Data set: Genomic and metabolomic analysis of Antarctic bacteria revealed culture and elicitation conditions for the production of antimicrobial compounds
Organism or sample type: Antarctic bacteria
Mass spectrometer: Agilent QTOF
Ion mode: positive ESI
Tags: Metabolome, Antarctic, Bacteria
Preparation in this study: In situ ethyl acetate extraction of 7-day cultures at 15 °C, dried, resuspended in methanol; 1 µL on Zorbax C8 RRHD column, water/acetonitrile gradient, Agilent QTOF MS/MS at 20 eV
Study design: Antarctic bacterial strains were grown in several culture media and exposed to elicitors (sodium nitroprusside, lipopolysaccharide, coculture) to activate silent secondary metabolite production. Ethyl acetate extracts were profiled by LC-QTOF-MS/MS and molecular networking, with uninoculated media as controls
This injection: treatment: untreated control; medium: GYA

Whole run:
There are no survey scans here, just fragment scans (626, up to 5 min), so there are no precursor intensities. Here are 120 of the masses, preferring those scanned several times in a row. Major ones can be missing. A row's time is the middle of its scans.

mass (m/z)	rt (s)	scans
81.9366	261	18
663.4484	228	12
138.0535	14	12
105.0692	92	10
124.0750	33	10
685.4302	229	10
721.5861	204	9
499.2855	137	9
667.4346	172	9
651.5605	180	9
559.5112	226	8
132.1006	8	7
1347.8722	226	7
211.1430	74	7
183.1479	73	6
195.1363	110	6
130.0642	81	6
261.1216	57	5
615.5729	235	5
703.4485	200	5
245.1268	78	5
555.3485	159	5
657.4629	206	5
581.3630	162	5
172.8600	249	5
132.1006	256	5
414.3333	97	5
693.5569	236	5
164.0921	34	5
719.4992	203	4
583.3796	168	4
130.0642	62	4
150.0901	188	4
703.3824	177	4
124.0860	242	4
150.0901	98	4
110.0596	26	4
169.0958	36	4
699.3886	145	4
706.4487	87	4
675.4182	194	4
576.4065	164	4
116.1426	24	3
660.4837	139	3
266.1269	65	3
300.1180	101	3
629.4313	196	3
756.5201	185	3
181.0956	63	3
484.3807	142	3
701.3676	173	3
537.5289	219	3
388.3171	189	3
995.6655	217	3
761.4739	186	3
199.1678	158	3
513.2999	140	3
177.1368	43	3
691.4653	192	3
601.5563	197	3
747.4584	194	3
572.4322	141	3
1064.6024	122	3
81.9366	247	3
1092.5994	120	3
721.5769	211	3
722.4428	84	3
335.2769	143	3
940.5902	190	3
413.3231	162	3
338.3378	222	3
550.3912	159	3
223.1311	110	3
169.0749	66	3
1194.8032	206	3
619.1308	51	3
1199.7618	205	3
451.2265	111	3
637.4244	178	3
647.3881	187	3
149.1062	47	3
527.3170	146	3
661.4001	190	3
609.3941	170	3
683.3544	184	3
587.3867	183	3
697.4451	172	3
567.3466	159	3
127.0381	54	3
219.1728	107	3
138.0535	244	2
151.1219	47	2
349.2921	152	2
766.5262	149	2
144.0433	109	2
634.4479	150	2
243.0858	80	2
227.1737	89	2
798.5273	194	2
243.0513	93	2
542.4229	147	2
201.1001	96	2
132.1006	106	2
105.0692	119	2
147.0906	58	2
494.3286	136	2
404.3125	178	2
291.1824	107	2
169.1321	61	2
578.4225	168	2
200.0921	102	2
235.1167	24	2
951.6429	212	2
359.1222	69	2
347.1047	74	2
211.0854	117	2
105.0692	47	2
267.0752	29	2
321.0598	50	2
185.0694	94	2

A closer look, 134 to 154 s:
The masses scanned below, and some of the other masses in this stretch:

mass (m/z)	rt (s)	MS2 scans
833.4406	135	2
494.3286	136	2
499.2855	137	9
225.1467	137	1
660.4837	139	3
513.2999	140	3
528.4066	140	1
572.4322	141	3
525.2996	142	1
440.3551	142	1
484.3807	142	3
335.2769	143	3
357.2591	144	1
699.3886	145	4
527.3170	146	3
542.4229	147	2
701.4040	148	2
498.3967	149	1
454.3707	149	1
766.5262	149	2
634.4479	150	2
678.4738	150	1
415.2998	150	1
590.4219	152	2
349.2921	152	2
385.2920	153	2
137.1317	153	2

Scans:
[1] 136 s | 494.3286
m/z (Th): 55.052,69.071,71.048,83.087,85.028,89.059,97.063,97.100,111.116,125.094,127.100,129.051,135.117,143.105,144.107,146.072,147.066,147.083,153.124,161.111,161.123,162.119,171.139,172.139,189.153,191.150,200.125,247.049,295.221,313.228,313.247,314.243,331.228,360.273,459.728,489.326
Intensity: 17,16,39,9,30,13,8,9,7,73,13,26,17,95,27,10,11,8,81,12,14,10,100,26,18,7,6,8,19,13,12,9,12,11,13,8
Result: Best ion formula, uncertain: C24H48NO9+. This ion alone may not settle the call.

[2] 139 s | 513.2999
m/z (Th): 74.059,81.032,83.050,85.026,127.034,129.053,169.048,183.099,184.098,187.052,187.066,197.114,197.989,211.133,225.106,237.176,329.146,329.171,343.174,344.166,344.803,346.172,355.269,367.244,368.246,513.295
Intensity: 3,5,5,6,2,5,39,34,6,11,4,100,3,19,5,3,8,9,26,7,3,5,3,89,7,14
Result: C25H46NaO9+; most likely C25H46O9 as [M+Na]+. No structure assigned. Confidence 0.96.
Peaks:
  367.244 C19H36NaO5+
  211.133 C12H19O3+
  197.114 C9H18NaO3+
  183.099 C8H16NaO3+
  85.026 C2H6NaO2+
  83.050 C5H7O+
Structure candidates for C25H46O9 [M+Na]+, most likely first:
  0.24 CCCCCCCC(CC(=O)O)OC(=O)CC(CCCCCC)OC1OC(C)C(O)C(O)C1O
  0.03 CCCCCCCC(CC(=O)OC(CCCCCC)CC(=O)O)OC1OC(C)C(O)C(O)C1O (in silico)
  0.73 not listed

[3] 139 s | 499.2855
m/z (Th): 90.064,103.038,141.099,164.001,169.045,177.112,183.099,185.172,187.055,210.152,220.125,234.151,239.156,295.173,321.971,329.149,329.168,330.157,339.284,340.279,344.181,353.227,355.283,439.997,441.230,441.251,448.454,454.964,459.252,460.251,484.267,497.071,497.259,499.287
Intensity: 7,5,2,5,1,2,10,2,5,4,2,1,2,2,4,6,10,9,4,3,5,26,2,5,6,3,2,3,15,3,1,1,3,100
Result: Ion formula C24H44NaO9+; adduct and structure open. This scan alone may not settle the call.

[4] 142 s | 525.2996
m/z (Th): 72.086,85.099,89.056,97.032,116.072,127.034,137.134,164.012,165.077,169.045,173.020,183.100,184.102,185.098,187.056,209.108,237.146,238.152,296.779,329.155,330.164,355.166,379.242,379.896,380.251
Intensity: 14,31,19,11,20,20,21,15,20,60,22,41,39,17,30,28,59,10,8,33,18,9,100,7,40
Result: Precursor loses C6H10O4 to 379.242. Small ions: 116.072 C5H10NO2+, 85.099 C6H13+.

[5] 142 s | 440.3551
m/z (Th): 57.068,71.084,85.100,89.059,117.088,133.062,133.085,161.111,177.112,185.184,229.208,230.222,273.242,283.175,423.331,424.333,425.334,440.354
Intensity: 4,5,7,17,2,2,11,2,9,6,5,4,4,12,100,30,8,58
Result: Tentatively CCCCCCCCCCOCCOCCOCCOCCOCCOCCO or a related isomer (C22H46O7, [M+NH4]+). Confidence 0.60.
Peaks:
  440.354 C22H50NO7+ precursor
  423.331 C22H47O7+
  283.175 C12H27O7+
  177.112 C8H17O4+
  133.085 C6H13O3+
  89.059 C4H9O2+
  85.100 C6H13+
  71.084 C5H11+

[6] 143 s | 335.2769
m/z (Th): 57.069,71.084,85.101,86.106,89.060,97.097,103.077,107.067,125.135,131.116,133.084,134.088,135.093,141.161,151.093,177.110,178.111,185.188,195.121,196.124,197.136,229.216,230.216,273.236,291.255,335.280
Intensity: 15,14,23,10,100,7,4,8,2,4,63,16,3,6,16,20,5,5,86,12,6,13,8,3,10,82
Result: Tentatively 2-[2-[2-(2-decoxyethoxy)ethoxy]ethoxy]ethanol, CCCCCCCCCCOCCOCCOCCOCCO or a related isomer (C18H38O5, [M+H]+). Confidence 0.54.
Peaks:
  335.280 C18H39O5+ precursor
  229.216 C14H29O2+
  195.121 C8H19O5+
  185.188 C12H25O+
  85.101 C6H13+
  71.084 C5H11+
  57.069 C4H9+

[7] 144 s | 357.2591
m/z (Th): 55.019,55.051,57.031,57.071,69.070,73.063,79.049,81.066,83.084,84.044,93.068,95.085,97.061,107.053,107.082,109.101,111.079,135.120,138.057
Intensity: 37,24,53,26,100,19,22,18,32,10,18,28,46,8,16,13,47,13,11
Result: Elutes with scan 6, and the two masses fit one molecule, C18H38O5, as [M+H]+ there and [M+Na]+ here. Going by this scan only: Best ion formula, uncertain: C20H37O5+. This scan alone may not settle the call. Confidence 0.68.
Peaks:
  111.079 C7H11O+
  109.101 C8H13+
  95.085 C7H11+
  93.068 C7H9+
  83.084 C6H11+
  73.063 C4H9O+
  69.070 C5H9+
  57.071 C4H9+
  55.019 C3H3O+

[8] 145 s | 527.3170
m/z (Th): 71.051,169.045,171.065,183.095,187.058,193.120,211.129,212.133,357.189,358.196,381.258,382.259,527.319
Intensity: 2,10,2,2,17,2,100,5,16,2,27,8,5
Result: [M+Na]+ of C26H48O9; probably Rha-C10-C10, CCCCCCCC(CC(=O)O)OC(=O)CC(CCCCCCC)OC1OC(C)C(O)C(O)C1O or a near isomer. Confidence 0.80. Likely class: Fatty Acyls.
Peaks:
  527.319 C26H48NaO9+ precursor
  381.258 C20H38NaO5+
  211.129 C10H20NaO3+
  169.045 C6H10NaO4+

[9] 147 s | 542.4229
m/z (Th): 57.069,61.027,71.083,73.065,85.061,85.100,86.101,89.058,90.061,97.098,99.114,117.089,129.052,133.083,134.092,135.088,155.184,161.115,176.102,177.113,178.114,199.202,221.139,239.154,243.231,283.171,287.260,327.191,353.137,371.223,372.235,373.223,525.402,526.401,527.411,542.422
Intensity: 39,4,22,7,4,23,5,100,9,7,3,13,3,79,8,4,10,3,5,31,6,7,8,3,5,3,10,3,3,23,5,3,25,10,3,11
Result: Tentatively CCCCCCCCCCCOCCOCCOCCOCCOCCOCCOCCOCCO or a related isomer (C27H56O9, [M+NH4]+). Confidence 0.57.
Peaks:
  542.422 C27H60NO9+ precursor
  525.402 C27H57O9+
  371.223 C16H35O9+
  243.231 C15H31O2+
  221.139 C10H21O5+
  177.113 C8H17O4+
  117.089 C6H13O2+
  89.058 C4H9O2+
  85.100 C6H13+
  73.065 C4H9O+
  61.027 C2H5O2+
  57.069 C4H9+

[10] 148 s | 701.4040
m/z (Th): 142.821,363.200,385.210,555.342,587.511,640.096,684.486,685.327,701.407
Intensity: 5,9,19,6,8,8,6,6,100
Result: Best ion formula, uncertain: C35H58N4NaO9+. This ion alone may not settle the call. Confidence 0.72.

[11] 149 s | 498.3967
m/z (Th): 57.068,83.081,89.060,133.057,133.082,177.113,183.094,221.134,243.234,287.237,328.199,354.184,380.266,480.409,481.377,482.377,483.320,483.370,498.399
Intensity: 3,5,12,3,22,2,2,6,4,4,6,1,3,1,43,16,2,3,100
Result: C25H56NO8+; most likely C25H52O8 as [M+NH4]+. No structure assigned. This scan alone may not settle the call. Confidence 0.89.
Peaks:
  498.399 C25H56NO8+ precursor
  481.377 C25H53O8+
  328.199 C13H30NO8+
  89.060 C4H9O2+
  57.068 C4H9+
Structure candidates for C25H52O8 [M+NH4]+, most likely first:
  0.42 CCCCCCCCCCCOCCOCCOCCOCCOCCOCCOCCO
  0.58 not listed

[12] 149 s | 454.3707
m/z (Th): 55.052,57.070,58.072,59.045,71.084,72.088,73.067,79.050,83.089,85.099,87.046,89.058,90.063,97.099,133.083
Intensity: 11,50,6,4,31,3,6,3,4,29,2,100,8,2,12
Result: C23H52NO7+; most likely C23H48O7 as [M+NH4]+. No structure assigned. Confidence 0.92. Likely class: Organooxygen compounds. This scan alone may not settle the call.
Peaks:
  89.058 C4H9O2+
  71.084 C5H11+
  57.070 C4H9+
  55.052 C4H7+
Structure candidates for C23H48O7 [M+NH4]+, most likely first:
  0.16 CCCCCCCCOCC(C)OCC(C)OCC(C)OCCOCCOCCO (in silico)
  0.84 not listed

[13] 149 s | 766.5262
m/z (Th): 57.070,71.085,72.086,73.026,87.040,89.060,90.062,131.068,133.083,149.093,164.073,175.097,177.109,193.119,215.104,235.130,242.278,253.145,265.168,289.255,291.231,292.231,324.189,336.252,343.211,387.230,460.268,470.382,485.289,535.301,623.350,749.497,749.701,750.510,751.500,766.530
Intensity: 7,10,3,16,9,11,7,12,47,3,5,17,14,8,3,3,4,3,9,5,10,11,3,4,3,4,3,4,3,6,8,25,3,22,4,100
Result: Ion formula C39H76NO13+; adduct and structure open. This scan alone may not settle the call.

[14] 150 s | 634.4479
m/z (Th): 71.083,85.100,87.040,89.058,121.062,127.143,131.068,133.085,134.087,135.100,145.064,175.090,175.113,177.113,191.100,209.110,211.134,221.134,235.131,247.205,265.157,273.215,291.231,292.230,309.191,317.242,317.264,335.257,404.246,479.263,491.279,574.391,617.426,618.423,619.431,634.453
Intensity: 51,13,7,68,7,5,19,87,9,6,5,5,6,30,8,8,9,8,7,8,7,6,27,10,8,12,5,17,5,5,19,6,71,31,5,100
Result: Ion formula C33H64NO10+; adduct and structure open. Confidence 1.00.
Peaks:
  634.453 C33H64NO10+ precursor
  618.423 C32H60NO10+
  617.426 C33H61O10+
  574.391 C30H56NO9+
  491.279 C24H43O10+
  335.257 C21H35O3+
  309.191 C14H29O7+
  291.231 C19H31O2+
  265.157 C19H21O+
  247.205 C17H27O+
  235.131 C14H19O3+
  211.134 C12H19O3+
  177.113 C8H17O4+
  145.064 C10H9O+
  135.100 C6H15O3+
  133.085 C6H13O3+
  131.068 C6H11O3+
  89.058 C4H9O2+
  85.100 C6H13+

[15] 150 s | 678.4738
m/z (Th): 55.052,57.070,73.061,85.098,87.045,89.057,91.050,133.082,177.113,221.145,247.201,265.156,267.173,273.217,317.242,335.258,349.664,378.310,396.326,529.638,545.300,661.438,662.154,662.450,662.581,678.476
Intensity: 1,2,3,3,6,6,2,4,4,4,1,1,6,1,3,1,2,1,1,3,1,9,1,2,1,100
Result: C35H68NO11+; most likely C35H64O11 as [M+NH4]+. No structure assigned.

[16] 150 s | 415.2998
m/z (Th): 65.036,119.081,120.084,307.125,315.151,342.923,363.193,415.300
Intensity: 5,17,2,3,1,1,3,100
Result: Ion formula C21H44NaO6+; adduct and structure open. This ion alone may not settle the call.

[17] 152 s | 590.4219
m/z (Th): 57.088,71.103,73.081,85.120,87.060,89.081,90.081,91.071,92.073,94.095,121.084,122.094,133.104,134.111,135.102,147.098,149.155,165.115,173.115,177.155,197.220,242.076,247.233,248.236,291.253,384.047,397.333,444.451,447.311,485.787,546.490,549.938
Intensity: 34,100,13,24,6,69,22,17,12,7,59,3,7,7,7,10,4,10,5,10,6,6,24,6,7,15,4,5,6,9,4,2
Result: Best ion formula, uncertain: C31H60NO9+. This scan alone may not settle the call. Some main peaks are unassigned, so the spectrum may be mixed.

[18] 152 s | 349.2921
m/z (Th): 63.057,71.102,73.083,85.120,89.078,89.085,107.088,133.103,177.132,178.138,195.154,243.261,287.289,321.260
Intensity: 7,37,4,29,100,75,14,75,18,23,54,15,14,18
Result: Ion formula C19H41O5+; adduct and structure open. This scan alone may not settle the call. Some main peaks are unassigned, so the spectrum may be mixed.

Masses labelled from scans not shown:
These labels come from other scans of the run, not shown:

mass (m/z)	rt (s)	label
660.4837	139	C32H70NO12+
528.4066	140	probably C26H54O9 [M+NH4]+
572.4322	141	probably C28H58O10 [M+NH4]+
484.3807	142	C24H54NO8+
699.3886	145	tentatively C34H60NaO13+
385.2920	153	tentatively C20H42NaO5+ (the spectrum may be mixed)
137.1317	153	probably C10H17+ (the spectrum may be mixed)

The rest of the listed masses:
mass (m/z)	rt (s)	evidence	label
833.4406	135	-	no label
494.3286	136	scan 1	tentatively C24H48NO9+
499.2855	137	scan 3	probably C24H44NaO9+
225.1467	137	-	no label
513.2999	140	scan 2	probably C25H46O9 [M+Na]+
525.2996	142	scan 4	no label
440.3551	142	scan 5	tentatively CCCCCCCCCCOCCOCCOCCOCCOCCOCCO or an isomer, C22H46O7 [M+NH4]+, usually a lab contaminant
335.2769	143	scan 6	tentatively 2-[2-[2-(2-decoxyethoxy)ethoxy]ethoxy]ethanol or an isomer, C18H38O5 [M+H]+, usually a lab contaminant
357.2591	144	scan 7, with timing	tentatively C20H37O5+, though it may just be [M+Na]+ of the molecule that gives 335.2769 (C18H38O5), usually a lab contaminant
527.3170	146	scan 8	likely Rha-C10-C10 or an isomer, C26H48O9 [M+Na]+
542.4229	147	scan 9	tentatively CCCCCCCCCCCOCCOCCOCCOCCOCCOCCOCCOCCO or an isomer, C27H56O9 [M+NH4]+, usually a lab contaminant
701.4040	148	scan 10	tentatively C35H58N4NaO9+
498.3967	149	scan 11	probably C25H52O8 [M+NH4]+
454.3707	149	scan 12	probably C23H48O7 [M+NH4]+
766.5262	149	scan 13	probably C39H76NO13+
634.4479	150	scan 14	C33H64NO10+
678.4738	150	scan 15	probably C35H64O11 [M+NH4]+
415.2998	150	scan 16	probably C21H44NaO6+
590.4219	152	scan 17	tentatively C31H60NO9+ (the spectrum may be mixed)
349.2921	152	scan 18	probably C19H41O5+ (the spectrum may be mixed)